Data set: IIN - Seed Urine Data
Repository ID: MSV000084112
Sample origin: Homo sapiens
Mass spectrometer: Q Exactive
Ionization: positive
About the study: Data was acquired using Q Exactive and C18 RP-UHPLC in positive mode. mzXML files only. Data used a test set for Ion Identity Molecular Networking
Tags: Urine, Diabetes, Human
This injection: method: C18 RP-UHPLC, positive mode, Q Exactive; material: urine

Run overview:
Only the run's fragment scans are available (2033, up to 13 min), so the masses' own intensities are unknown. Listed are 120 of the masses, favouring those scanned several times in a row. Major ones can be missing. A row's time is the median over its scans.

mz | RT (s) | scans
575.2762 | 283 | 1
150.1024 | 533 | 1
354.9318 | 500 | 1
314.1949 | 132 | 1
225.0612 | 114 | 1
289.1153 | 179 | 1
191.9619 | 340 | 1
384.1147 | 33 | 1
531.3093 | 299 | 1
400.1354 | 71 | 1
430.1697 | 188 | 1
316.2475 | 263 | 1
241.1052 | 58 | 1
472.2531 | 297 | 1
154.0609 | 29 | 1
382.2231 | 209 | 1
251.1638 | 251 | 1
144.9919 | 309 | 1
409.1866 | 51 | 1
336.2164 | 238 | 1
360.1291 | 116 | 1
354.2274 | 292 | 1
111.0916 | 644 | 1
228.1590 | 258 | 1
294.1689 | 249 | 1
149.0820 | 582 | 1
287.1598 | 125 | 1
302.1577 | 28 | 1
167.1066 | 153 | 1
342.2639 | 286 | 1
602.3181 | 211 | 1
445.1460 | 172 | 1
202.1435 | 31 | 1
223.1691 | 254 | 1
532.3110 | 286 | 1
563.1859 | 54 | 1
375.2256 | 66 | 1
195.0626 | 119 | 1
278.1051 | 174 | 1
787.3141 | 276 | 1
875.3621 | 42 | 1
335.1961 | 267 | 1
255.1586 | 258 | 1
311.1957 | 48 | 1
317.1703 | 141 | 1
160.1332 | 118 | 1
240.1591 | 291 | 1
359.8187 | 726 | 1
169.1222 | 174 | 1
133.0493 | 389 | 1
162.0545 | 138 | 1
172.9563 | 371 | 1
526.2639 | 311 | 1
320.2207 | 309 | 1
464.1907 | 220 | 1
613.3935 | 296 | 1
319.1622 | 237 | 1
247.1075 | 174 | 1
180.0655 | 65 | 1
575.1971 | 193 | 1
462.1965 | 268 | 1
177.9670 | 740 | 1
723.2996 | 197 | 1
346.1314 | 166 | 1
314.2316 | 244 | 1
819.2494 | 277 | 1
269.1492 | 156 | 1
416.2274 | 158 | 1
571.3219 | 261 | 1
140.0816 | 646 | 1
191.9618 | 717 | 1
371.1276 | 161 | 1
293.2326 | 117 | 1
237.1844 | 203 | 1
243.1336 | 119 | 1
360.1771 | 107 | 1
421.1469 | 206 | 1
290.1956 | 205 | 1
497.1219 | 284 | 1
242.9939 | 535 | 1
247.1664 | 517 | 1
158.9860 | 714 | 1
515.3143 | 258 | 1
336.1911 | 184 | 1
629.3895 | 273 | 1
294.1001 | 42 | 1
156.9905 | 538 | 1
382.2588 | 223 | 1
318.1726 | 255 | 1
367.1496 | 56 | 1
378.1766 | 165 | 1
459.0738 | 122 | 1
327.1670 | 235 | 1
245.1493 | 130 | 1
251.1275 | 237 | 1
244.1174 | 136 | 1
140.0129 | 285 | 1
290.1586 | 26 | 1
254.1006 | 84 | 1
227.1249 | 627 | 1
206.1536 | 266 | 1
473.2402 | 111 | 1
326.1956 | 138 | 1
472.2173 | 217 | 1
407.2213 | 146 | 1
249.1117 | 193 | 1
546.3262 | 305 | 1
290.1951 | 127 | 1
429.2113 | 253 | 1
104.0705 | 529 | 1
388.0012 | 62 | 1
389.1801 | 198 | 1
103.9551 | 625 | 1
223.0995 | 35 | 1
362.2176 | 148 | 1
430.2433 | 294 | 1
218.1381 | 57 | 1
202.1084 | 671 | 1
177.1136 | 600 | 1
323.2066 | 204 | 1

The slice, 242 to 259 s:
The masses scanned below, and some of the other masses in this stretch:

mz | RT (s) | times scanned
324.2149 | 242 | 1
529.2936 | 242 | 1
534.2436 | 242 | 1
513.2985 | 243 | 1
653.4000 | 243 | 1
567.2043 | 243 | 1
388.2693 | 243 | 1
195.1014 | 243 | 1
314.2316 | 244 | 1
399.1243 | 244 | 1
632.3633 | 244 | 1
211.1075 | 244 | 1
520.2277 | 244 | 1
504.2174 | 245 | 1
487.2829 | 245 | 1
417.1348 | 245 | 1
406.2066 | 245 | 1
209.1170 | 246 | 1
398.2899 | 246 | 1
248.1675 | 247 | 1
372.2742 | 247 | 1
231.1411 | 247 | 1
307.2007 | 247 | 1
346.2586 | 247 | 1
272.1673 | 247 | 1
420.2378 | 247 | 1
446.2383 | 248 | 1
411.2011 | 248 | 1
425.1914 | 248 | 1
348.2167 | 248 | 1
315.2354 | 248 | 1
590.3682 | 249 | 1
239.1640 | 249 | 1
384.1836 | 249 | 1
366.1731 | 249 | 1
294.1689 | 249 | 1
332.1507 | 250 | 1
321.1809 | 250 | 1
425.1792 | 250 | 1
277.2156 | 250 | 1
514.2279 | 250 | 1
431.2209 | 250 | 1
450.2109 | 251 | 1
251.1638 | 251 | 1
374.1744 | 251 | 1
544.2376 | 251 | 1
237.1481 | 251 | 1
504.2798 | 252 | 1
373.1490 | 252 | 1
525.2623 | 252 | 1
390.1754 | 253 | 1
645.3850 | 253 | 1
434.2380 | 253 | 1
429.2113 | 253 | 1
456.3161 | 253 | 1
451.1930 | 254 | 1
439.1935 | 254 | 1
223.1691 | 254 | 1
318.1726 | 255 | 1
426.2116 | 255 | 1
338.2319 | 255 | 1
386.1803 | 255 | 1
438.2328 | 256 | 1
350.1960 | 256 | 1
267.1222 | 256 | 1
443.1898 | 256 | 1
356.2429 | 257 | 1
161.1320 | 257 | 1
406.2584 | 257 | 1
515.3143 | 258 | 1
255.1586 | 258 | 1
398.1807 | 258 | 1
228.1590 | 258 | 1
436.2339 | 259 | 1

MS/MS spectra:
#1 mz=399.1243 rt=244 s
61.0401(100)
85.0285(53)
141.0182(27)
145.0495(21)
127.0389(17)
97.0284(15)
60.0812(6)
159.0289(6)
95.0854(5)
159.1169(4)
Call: Ion C13H23N2O12+, likely [M+H]+ of C13H22N2O12; structure open.
Annotated peaks:
- 60.0812 C3H10N+
- 85.0285 C4H5O2+
- 95.0854 C7H11+
- 97.0284 C5H5O2+
- 127.0389 C6H7O3+
- 141.0182 C6H5O4+
- 145.0495 C6H9O4+
- 159.0289 C6H7O5+
- 159.1169 C12H15+

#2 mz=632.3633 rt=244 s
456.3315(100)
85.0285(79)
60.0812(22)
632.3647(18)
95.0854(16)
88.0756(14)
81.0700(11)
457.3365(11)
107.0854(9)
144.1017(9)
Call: Mass differences fit C6H8O6 to 456.3315. Candidate ion formulas, none certain: C31H54NO12+, score 0.64. Assuming C31H54NO12+: peaks explained: 456.3315 C25H46NO6+, 107.0854 C8H11+, 95.0854 C7H11+, 85.0285 C4H5O2+, 81.0700 C6H9+.

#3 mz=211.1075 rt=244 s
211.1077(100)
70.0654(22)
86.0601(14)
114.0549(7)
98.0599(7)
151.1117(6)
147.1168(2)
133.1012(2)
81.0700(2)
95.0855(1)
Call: Tentatively Cyclic-Pro-hyp, O=C1C2CC(O)CN2C(=O)C2CCCN12 or a related isomer (C10H14N2O3, [M+H]+).
Annotated peaks:
- 70.0654 C4H8N+ (loss of C6H7NO3)
- 81.0700 C6H9+ (loss of C4H6N2O3)
- 86.0601 C4H8NO+ (loss of C6H7NO2)
- 95.0855 C7H11+ (loss of C3H4N2O3)
- 98.0599 C5H8NO+ (loss of C5H7NO2)
- 114.0549 C5H8NO2+ (loss of C5H7NO)
- 211.1077 C10H15N2O3+ (precursor)

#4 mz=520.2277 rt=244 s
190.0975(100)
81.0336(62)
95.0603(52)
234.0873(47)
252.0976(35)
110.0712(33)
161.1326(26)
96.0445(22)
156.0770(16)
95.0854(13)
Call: By mass alone: 161.1326 C12H17+, 110.0712 C5H8N3+, 96.0445 C5H6NO+, 95.0854 C7H11+, 95.0603 C5H7N2+, 81.0336 C5H5O+. Candidate ion formulas, none certain: C25H34N3O9+, score 0.29.

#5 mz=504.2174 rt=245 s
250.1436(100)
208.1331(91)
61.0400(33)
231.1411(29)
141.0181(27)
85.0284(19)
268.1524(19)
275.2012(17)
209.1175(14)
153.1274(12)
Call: By mass alone: 153.1274 C10H17O+, 85.0284 C4H5O2+.

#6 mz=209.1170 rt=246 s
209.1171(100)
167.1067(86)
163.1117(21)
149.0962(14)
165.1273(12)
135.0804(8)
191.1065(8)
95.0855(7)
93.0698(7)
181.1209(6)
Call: Composition C12H17O3+; not identified further.
Annotated peaks:
- 93.0698 C7H9+ (loss of C5H8O3)
- 95.0855 C7H11+ (loss of C5H6O3)
- 135.0804 C9H11O+ (loss of C3H6O2)
- 149.0962 C10H13O+ (loss of C2H4O2)
- 163.1117 C11H15O+ (loss of CH2O2)
- 165.1273 C11H17O+ (loss of CO2)
- 167.1067 C10H15O2+ (loss of C2H2O)
- 191.1065 C12H15O2+ (loss of H2O)
- 209.1171 C12H17O3+ (precursor)

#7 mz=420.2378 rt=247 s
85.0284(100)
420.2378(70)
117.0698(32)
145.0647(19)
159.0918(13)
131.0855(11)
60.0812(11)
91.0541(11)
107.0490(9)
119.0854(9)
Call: A weak lead: CAR 16:6;O2, C23H33NO6, [M+H]+.
Annotated peaks:
- 60.0812 C3H10N+
- 85.0284 C4H5O2+
- 91.0541 C7H7+
- 107.0490 C7H7O+
- 117.0698 C9H9+
- 119.0854 C9H11+
- 131.0855 C10H11+
- 145.0647 C10H9O+
- 420.2378 C23H34NO6+ (precursor)

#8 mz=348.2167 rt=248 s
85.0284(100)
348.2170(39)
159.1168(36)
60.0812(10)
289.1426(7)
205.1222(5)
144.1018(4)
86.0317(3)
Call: Composition C20H30NO4+; not identified further. Class: Fatty Acyls.
Annotated peaks:
- 60.0812 C3H10N+
- 85.0284 C4H5O2+
- 159.1168 C12H15+ (loss of C8H15NO4)
- 205.1222 C13H17O2+ (loss of C7H13NO2)
- 289.1426 C17H21O4+ (loss of C3H9N)
- 348.2170 C20H30NO4+ (precursor)

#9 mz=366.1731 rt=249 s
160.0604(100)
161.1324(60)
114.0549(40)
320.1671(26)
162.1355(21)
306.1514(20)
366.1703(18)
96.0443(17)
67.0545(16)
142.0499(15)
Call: Ion C19H28NO4S+, likely [M+H]+ of C19H27NO4S; structure open.
Annotated peaks:
- 67.0545 C5H7+
- 96.0443 C5H6NO+
- 114.0549 C5H8NO2+
- 142.0499 C6H8NO3+
- 160.0604 C6H10NO4+
- 161.1324 C12H17+
- 306.1514 C17H24NO2S+ (loss of C2H4O2)
- 320.1671 C18H26NO2S+ (loss of CH2O2)
- 366.1703 C19H28NO4S+ (precursor)

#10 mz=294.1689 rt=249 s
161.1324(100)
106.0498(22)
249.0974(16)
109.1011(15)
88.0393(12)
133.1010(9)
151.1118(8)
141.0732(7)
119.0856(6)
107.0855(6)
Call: Composition C16H24NO4+; not identified further. Class: Prenol lipids.
Annotated peaks:
- 88.0393 C3H6NO2+
- 106.0498 C3H8NO3+ (loss of C13H16O)
- 107.0855 C8H11+ (loss of C8H13NO4)
- 109.1011 C8H13+ (loss of C8H11NO4)
- 119.0856 C9H11+ (loss of C7H13NO4)
- 133.1010 C10H13+ (loss of C6H11NO4)
- 151.1118 C10H15O+ (loss of C6H9NO3)
- 161.1324 C12H17+ (loss of C4H7NO4)

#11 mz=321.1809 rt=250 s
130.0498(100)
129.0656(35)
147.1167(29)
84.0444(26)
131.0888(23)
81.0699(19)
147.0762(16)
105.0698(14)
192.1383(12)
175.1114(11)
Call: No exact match. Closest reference: FA 10:3 amide of glutamine ([M+H]+ 295.1652), shifted by +26.0157 (+C2H2). Likely C17H24N2O4, observed as [M+H]+. The scaffold is a hypothesis.
Annotated peaks:
- 81.0699 C6H9+
- 84.0444 C4H6NO+
- 105.0698 C8H9+
- 129.0656 C5H9N2O2+ (loss of C12H16O2)
- 130.0498 C5H8NO3+ (loss of C12H17NO)
- 147.0762 C5H11N2O3+ (loss of C12H14O)
- 147.1167 C11H15+ (loss of C6H10N2O4)
- 175.1114 C12H15O+ (loss of C5H10N2O3)
- 192.1383 C12H18NO+ (loss of C5H7NO3)

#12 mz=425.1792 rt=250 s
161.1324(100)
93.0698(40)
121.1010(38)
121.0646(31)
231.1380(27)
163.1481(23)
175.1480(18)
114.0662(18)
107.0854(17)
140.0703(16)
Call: Tentative composition C21H29O9+.
Annotated peaks:
- 93.0698 C7H9+
- 107.0854 C8H11+
- 121.0646 C8H9O+
- 121.1010 C9H13+
- 161.1324 C12H17+
- 163.1481 C12H19+
- 175.1480 C13H19+
- 231.1380 C15H19O2+ (loss of C6H10O7)

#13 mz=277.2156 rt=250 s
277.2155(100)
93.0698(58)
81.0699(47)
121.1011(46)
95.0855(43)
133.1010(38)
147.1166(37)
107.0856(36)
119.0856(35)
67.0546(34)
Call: Composition C18H29O2+; not identified further.
Annotated peaks:
- 67.0546 C5H7+
- 81.0699 C6H9+ (loss of C12H20O2)
- 93.0698 C7H9+ (loss of C11H20O2)
- 95.0855 C7H11+ (loss of C11H18O2)
- 107.0856 C8H11+ (loss of C10H18O2)
- 119.0856 C9H11+ (loss of C9H18O2)
- 121.1011 C9H13+ (loss of C9H16O2)
- 133.1010 C10H13+ (loss of C8H16O2)
- 147.1166 C11H15+ (loss of C7H14O2)
- 277.2155 C18H29O2+ (precursor)

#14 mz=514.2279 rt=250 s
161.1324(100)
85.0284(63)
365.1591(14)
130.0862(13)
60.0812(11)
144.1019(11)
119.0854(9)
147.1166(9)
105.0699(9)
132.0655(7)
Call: Tentative composition C24H36NO11+.
Annotated peaks:
- 60.0812 C3H10N+
- 85.0284 C4H5O2+
- 105.0699 C8H9+
- 119.0854 C9H11+
- 130.0862 C6H12NO2+
- 132.0655 C5H10NO3+
- 144.1019 C7H14NO2+
- 147.1166 C11H15+
- 161.1324 C12H17+
- 365.1591 C19H25O7+ (loss of C5H11NO4)

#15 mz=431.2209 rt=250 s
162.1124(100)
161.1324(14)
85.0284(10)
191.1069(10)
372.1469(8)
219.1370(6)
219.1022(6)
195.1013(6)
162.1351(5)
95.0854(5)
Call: By mass alone: 162.1124 C7H16NO3+, 161.1324 C12H17+, 85.0284 C4H5O2+. Candidate ion formulas, none certain: C20H35N2O6S+, score 0.12.

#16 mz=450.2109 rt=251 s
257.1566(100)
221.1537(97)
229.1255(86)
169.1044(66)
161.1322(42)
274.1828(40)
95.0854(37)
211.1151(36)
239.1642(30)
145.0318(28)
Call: By mass alone: 161.1322 C12H17+, 95.0854 C7H11+.

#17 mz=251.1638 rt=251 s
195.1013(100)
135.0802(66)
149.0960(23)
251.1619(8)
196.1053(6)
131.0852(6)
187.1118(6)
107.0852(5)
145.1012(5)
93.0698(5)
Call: Composition C15H23O3+; not identified further.
Annotated peaks:
- 93.0698 C7H9+ (loss of C8H14O3)
- 107.0852 C8H11+ (loss of C7H12O3)
- 131.0852 C10H11+ (loss of C5H12O3)
- 135.0802 C9H11O+ (loss of C6H12O2)
- 145.1012 C11H13+ (loss of C4H10O3)
- 149.0960 C10H13O+ (loss of C5H10O2)
- 187.1118 C13H15O+
- 195.1013 C11H15O3+ (loss of C4H8)
- 251.1619 C15H23O3+ (precursor)

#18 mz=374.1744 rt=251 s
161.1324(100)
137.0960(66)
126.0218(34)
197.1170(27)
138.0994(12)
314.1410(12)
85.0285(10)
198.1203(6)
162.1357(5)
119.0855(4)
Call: By mass alone: 161.1324 C12H17+, 137.0960 C9H13O+, 85.0285 C4H5O2+. Candidate ion formulas, none certain: C16H28N3O5S+, score 0.41.

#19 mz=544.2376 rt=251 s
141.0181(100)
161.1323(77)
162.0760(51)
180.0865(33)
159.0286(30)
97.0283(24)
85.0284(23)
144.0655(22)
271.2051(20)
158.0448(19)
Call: Tentative composition C25H38NO12+.
Annotated peaks:
- 85.0284 C4H5O2+
- 97.0283 C5H5O2+
- 141.0181 C6H5O4+
- 158.0448 C6H8NO4+
- 159.0286 C6H7O5+
- 161.1323 C12H17+
- 162.0760 C6H12NO4+
- 180.0865 C6H14NO5+
- 271.2051 C19H27O+

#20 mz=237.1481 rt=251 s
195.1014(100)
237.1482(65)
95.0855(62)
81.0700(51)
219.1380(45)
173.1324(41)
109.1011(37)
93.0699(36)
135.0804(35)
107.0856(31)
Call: Composition C14H21O3+; not identified further.
Annotated peaks:
- 81.0700 C6H9+ (loss of C8H12O3)
- 93.0699 C7H9+ (loss of C7H12O3)
- 95.0855 C7H11+ (loss of C7H10O3)
- 107.0856 C8H11+ (loss of C6H10O3)
- 109.1011 C8H13+ (loss of C6H8O3)
- 135.0804 C9H11O+ (loss of C5H10O2)
- 173.1324 C13H17+ (loss of CH2O2 + H2O)
- 195.1014 C11H15O3+ (loss of C3H6)
- 219.1380 C14H19O2+ (loss of H2O)
- 237.1482 C14H21O3+ (precursor)

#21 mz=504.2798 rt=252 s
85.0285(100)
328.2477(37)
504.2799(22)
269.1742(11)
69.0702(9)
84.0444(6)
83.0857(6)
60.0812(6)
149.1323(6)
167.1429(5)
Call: Tentative composition C24H42NO10+. A better scan would help confirm this.
Annotated peaks:
- 60.0812 C3H10N+
- 69.0702 C5H9+
- 83.0857 C6H11+
- 84.0444 C4H6NO+
- 85.0285 C4H5O2+
- 149.1323 C11H17+
- 167.1429 C11H19O+
- 269.1742 C15H25O4+
- 328.2477 C18H34NO4+ (loss of C6H8O6)
- 504.2799 C24H42NO10+ (precursor)

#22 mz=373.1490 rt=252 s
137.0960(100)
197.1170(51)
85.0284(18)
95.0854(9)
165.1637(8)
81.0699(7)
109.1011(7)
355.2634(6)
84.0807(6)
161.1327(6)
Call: Tentative composition C17H25O9+. This ion alone may not settle the call.
Annotated peaks:
- 81.0699 C6H9+
- 85.0284 C4H5O2+
- 95.0854 C7H11+
- 109.1011 C8H13+
- 137.0960 C9H13O+
- 161.1327 C12H17+
- 165.1637 C12H21+
- 197.1170 C11H17O3+ (loss of C6H8O6)

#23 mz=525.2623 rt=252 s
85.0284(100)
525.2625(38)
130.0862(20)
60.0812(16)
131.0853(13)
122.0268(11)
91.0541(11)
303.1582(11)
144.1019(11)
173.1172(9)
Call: Candidate ion formulas, none certain: C26H41N2O7S+, score 0.50. Assuming C26H41N2O7S+: assigned ions: 303.1582 C18H23O4+, 173.1172 C9H17O3+, 144.1019 C7H14NO2+, 131.0853 C10H11+, 130.0862 C6H12NO2+, 122.0268 C3H8NO2S+, 91.0541 C7H7+, 85.0284 C4H5O2+, 60.0812 C3H10N+.

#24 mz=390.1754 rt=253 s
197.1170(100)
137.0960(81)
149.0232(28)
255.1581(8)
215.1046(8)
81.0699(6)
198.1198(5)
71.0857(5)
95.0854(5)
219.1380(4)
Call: Ion C17H28NO9+, likely [M+NH4]+ of C17H24O9; structure open.
Possible structures for C17H24O9 [M+NH4]+ (probability):
- Glycosylatelactone A, CCc1c(OC2OC(C(=O)O)C(O)C(O)C2O)cc(C(C)CC)oc1=O (0.22)
- CC1=CC(=O)CC(C)(C)C1CC(=O)OC1OC(C(=O)O)C(O)C(O)C1O (in silico) (0.05)
- not listed (0.73)
Annotated peaks:
- 71.0857 C5H11+
- 81.0699 C6H9+
- 95.0854 C7H11+
- 137.0960 C9H13O+
- 149.0232 C8H5O3+
- 197.1170 C11H17O3+ (loss of C6H11NO6)
- 219.1380 C14H19O2+ (loss of C3H9NO7)
- 255.1581 C14H23O4+ (loss of C3H5NO5)

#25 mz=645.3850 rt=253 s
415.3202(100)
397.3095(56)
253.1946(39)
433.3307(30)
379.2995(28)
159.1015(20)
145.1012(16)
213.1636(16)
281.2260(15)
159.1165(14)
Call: Tentative composition C33H57O12+.
Annotated peaks:
- 145.1012 C11H13+
- 159.1015 C8H15O3+
- 159.1165 C12H15+
- 213.1636 C16H21+
- 253.1946 C19H25+
- 281.2260 C21H29+
- 415.3202 C27H43O3+
- 433.3307 C27H45O4+

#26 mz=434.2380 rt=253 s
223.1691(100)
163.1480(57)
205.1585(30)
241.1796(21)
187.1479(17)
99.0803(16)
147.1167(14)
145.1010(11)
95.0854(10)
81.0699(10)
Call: Ion C20H36NO9+, likely [M+NH4]+ of C20H32O9; structure open.
Annotated peaks:
- 81.0699 C6H9+
- 95.0854 C7H11+
- 99.0803 C6H11O+
- 145.1010 C11H13+
- 147.1167 C11H15+
- 163.1480 C12H19+
- 187.1479 C14H19+
- 205.1585 C14H21O+
- 223.1691 C14H23O2+
- 241.1796 C14H25O3+ (loss of C6H11NO6)

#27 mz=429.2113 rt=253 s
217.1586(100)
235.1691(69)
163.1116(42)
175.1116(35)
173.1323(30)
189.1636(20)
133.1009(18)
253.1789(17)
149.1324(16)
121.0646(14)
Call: Ion C21H33O9+, likely [M+H]+ of C21H32O9; structure open.
Annotated peaks:
- 121.0646 C8H9O+
- 133.1009 C10H13+
- 149.1324 C11H17+
- 163.1116 C11H15O+
- 173.1323 C13H17+
- 175.1116 C12H15O+
- 189.1636 C14H21+
- 217.1586 C15H21O+
- 235.1691 C15H23O2+ (loss of C6H10O7)
- 253.1789 C15H25O3+ (loss of C6H8O6)

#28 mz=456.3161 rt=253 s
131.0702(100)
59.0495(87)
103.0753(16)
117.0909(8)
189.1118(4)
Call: Ion C21H46NO9+, likely [M+NH4]+ of C21H42O9; structure open. Class: Organooxygen compounds.
Possible structures for C21H42O9 [M+NH4]+ (probability):
- CC(O)COC(C)COC(C)COC(C)COC(C)COC(C)COC(C)C(=O)O (in silico) (0.15)
- CC(O)COC(C)COC(C)COC(C)COC(C)COC(C)COCCC(=O)O (0.05)
- not listed (0.80)
Annotated peaks:
- 59.0495 C3H7O+
- 103.0753 C5H11O2+
- 117.0909 C6H13O2+
- 131.0702 C6H11O3+

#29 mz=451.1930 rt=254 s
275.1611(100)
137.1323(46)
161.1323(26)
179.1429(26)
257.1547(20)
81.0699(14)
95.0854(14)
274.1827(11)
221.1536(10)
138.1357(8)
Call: Comes out with scan 27, and together they fit one molecule, C21H32O9, as [M+H]+ there and [M+Na]+ here. So this ion is probably C21H32NaO9+.
Annotated peaks:
- 81.0699 C6H9+
- 95.0854 C7H11+
- 137.1323 C10H17+
- 161.1323 C12H17+
- 179.1429 C12H19O+
- 221.1536 C14H21O2+
- 275.1611 C15H24NaO3+ (loss of C6H8O6)

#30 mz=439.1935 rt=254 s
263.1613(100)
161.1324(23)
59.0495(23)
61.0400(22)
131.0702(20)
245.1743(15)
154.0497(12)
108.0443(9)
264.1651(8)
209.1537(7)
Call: Comes out with scan 26, and together they fit one molecule, C20H32O9, as [M+NH4]+ there and [M+Na]+ here. The ion is then C20H32NaO9+.
Annotated peaks:
- 59.0495 C3H7O+
- 131.0702 C6H11O3+
- 161.1324 C12H17+
- 209.1537 C13H21O2+
- 245.1743 C13H25O4+ (loss of C7H7NaO5)
- 263.1613 C14H24NaO3+ (loss of C6H8O6)

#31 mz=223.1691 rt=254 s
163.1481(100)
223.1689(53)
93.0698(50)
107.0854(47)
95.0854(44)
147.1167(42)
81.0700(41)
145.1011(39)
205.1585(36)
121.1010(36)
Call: Composition C14H23O2+; not identified further.
Annotated peaks:
- 81.0700 C6H9+ (loss of C8H14O2)
- 93.0698 C7H9+ (loss of C7H14O2)
- 95.0854 C7H11+ (loss of C7H12O2)
- 107.0854 C8H11+ (loss of C6H12O2)
- 121.1010 C9H13+ (loss of C5H10O2)
- 145.1011 C11H13+
- 147.1167 C11H15+ (loss of C3H8O2)
- 163.1481 C12H19+ (loss of C2H4O2)
- 205.1585 C14H21O+ (loss of H2O)
- 223.1689 C14H23O2+ (precursor)

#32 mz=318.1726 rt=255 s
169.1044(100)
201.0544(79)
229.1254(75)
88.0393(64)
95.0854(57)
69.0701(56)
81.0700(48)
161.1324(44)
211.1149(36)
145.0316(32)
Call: Ion C15H28NO4S+, likely [M+H]+ of C15H27NO4S; structure open. Class: Carboxylic acids and derivatives.
Possible structures for C15H27NO4S [M+H]+ (probability):
- CCCCCCC=CCC(CC(=O)O)SCC(N)C(=O)O (in silico) (0.05)
- CCCCCCCC1CC(SCC(N)C(=O)O)CC(=O)O1 (in silico) (0.05)
- not listed (0.90)
Annotated peaks:
- 69.0701 C5H9+
- 81.0700 C6H9+
- 88.0393 C3H6NO2+
- 95.0854 C7H11+
- 145.0316 C6H9O2S+ (loss of C9H19NO2)
- 161.1324 C12H17+
- 169.1044 C10H17S+ (loss of C5H11NO4)
- 211.1149 C12H19OS+ (loss of C3H9NO3)
- 229.1254 C12H21O2S+ (loss of C3H7NO2)

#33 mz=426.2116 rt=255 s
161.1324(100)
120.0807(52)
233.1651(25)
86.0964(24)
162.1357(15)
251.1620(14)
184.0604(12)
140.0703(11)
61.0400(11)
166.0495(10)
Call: Tentative composition C21H32NO8+.
Annotated peaks:
- 86.0964 C5H12N+
- 120.0807 C8H10N+
- 140.0703 C7H10NO2+
- 161.1324 C12H17+
- 166.0495 C8H8NO3+
- 184.0604 C8H10NO4+

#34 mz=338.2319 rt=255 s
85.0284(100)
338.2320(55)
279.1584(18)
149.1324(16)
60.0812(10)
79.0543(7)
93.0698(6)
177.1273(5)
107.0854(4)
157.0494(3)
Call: Lipid: CAR 12:3 (C19H31NO4, [M+H]+).
Annotated peaks:
- 60.0812 C3H10N+
- 79.0543 C6H7+
- 85.0284 C4H5O2+
- 93.0698 C7H9+
- 149.1324 C11H17+ (loss of C8H15NO4)
- 177.1273 C12H17O+ (loss of C7H15NO3)
- 279.1584 C16H23O4+ (loss of C3H9N)
- 338.2320 C19H32NO4+ (precursor)

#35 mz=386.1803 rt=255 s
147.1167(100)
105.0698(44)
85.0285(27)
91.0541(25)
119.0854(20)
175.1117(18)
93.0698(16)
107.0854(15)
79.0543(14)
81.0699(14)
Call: Ion C18H28NO8+, likely [M+NH4]+ of C18H24O8; structure open. Class: Organooxygen compounds.
Annotated peaks:
- 79.0543 C6H7+
- 81.0699 C6H9+
- 85.0285 C4H5O2+
- 91.0541 C7H7+
- 93.0698 C7H9+
- 105.0698 C8H9+
- 107.0854 C8H11+
- 119.0854 C9H11+
- 147.1167 C11H15+
- 175.1117 C12H15O+

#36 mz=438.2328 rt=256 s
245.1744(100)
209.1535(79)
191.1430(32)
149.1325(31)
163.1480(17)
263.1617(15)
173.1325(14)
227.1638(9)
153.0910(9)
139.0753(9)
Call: Ion C19H36NO10+, likely [M+NH4]+ of C19H32O10; structure open.
Annotated peaks:
- 139.0753 C8H11O2+
- 149.1325 C11H17+
- 153.0910 C9H13O2+
- 163.1480 C12H19+
- 173.1325 C13H17+
- 191.1430 C13H19O+
- 209.1535 C13H21O2+
- 227.1638 C13H23O3+
- 245.1744 C13H25O4+ (loss of C6H11NO6)

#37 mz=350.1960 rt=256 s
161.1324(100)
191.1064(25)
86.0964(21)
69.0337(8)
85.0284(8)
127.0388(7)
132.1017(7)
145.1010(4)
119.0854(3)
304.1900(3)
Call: Composition C19H28NO5+; not identified further.
Annotated peaks:
- 69.0337 C4H5O+
- 85.0284 C4H5O2+
- 86.0964 C5H12N+
- 127.0388 C6H7O3+
- 132.1017 C6H14NO2+
- 161.1324 C12H17+ (loss of C7H11NO5)
- 191.1064 C12H15O2+ (loss of C7H13NO3)

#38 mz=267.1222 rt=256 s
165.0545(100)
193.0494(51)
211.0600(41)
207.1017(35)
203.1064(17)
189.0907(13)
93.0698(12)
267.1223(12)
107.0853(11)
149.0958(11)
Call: Composition C14H19O5+; not identified further.
Annotated peaks:
- 93.0698 C7H9+ (loss of C7H10O5)
- 107.0853 C8H11+ (loss of C6H8O5)
- 149.0958 C10H13O+ (loss of C4H6O4)
- 165.0545 C9H9O3+ (loss of C5H10O2)
- 189.0907 C12H13O2+ (loss of C2H6O3)
- 193.0494 C10H9O4+ (loss of C4H10O)
- 203.1064 C13H15O2+ (loss of CH2O2 + H2O)
- 207.1017 C12H15O3+ (loss of C2H4O2)
- 211.0600 C10H11O5+ (loss of C4H8)
- 267.1223 C14H19O5+ (precursor)

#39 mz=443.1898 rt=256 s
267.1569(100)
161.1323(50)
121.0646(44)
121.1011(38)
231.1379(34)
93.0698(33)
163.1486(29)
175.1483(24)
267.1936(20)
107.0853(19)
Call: Elutes with scan 36, and the two masses fit one molecule, C19H32O10, as [M+NH4]+ there and [M+Na]+ here. Going by this scan only: Tentative composition C21H31O10+. This ion alone may not settle the call.
Annotated peaks:
- 93.0698 C7H9+
- 107.0853 C8H11+
- 121.0646 C8H9O+
- 121.1011 C9H13+
- 161.1323 C12H17+
- 163.1486 C12H19+
- 175.1483 C13H19+
- 231.1379 C15H19O2+

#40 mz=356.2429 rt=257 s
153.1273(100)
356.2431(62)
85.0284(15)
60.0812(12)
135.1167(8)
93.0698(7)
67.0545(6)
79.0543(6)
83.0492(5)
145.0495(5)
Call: Ion C19H34NO5+, likely [M+H]+ of C19H33NO5; structure open.
Annotated peaks:
- 60.0812 C3H10N+
- 67.0545 C5H7+
- 79.0543 C6H7+
- 83.0492 C5H7O+
- 85.0284 C4H5O2+
- 93.0698 C7H9+
- 135.1167 C10H15+
- 145.0495 C6H9O4+
- 153.1273 C10H17O+
- 356.2431 C19H34NO5+ (precursor)

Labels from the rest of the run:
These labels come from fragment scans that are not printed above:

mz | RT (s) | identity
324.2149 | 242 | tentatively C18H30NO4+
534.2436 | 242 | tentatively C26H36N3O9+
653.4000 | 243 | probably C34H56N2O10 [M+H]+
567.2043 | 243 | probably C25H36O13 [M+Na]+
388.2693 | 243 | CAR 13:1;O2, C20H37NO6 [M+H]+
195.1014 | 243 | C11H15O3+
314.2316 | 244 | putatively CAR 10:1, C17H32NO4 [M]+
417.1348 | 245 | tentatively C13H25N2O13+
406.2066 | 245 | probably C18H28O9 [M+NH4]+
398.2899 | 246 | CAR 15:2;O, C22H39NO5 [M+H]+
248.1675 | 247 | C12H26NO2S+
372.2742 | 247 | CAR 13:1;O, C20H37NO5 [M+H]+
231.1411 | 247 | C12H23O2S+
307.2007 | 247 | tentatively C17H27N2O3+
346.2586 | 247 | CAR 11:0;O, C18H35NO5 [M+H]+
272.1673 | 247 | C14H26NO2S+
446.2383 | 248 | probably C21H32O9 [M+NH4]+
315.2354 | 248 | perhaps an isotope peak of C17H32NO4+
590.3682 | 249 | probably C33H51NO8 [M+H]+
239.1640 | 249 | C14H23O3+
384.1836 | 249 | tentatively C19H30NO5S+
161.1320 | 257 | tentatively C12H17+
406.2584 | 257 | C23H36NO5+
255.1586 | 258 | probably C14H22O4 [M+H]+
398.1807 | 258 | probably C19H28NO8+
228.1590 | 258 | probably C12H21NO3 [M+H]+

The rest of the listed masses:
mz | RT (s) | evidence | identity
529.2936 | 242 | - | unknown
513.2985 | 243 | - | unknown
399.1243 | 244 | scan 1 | probably C13H22N2O12 [M+H]+
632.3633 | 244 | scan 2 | unknown
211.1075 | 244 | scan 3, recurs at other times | tentatively Cyclic-Pro-hyp or an isomer, C10H14N2O3 [M+H]+ (perhaps background, or a peak's tail)
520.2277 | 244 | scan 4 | unknown
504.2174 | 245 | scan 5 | unknown
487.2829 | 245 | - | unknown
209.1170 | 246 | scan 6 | C12H17O3+
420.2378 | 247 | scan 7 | tentatively CAR 16:6;O2, C23H33NO6 [M+H]+
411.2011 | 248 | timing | probably [M+H-H2O]+ of the molecule that gives 446.2383 (C21H32O9)
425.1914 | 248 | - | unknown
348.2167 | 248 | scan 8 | C20H30NO4+
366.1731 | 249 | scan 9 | probably C19H27NO4S [M+H]+
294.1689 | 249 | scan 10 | C16H24NO4+
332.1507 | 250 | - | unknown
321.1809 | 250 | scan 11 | probably C17H24N2O4 [M+H]+
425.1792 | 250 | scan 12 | tentatively C21H29O9+
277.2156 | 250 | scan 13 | C18H29O2+
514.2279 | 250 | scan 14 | tentatively C24H36NO11+
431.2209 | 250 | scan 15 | unknown
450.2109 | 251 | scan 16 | unknown
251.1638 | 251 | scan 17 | C15H23O3+
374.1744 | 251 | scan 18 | unknown
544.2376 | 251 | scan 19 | tentatively C25H38NO12+
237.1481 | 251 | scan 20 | C14H21O3+
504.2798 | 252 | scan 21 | tentatively C24H42NO10+
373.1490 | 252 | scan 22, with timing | probably [M+H]+ of the molecule that gives 390.1754 (C17H24O9)
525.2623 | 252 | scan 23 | unknown
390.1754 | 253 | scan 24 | probably C17H24O9 [M+NH4]+
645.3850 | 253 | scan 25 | tentatively C33H57O12+
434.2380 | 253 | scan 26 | probably C20H32O9 [M+NH4]+
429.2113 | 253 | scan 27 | probably C21H32O9 [M+H]+
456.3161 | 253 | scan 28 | probably C21H42O9 [M+NH4]+
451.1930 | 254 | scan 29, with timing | probably [M+Na]+ of the molecule that gives 429.2113 (C21H32O9)
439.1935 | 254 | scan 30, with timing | probably [M+Na]+ of the molecule that gives 434.2380 (C20H32O9)
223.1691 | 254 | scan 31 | C14H23O2+
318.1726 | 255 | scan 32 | probably C15H27NO4S [M+H]+
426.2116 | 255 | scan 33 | tentatively C21H32NO8+
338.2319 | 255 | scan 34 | CAR 12:3, C19H31NO4 [M+H]+
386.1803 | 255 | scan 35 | probably C18H24O8 [M+NH4]+
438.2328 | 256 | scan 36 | probably C19H32O10 [M+NH4]+
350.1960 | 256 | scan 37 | C19H28NO5+
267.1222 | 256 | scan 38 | C14H19O5+
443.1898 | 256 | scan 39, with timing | tentatively C21H31O10+, though it may just be [M+Na]+ of the molecule that gives 438.2328 (C19H32O10)
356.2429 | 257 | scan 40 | probably C19H33NO5 [M+H]+
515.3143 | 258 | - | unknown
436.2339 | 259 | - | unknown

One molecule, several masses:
- At 248 s, 2 masses probably come from one molecule, C21H32O9: 446.2383 [M+NH4]+ and 411.2011 [M+H-H2O]+.
- At 253 s, 2 masses probably come from one molecule, C17H24O9: 390.1754 [M+NH4]+ and 373.1490 [M+H]+.
- At 253 s, 2 masses probably come from one molecule, C20H32O9: 434.2380 [M+NH4]+ and 439.1935 [M+Na]+.
- At 253 s, 2 masses probably come from one molecule, C21H32O9: 429.2113 [M+H]+ and 451.1930 [M+Na]+.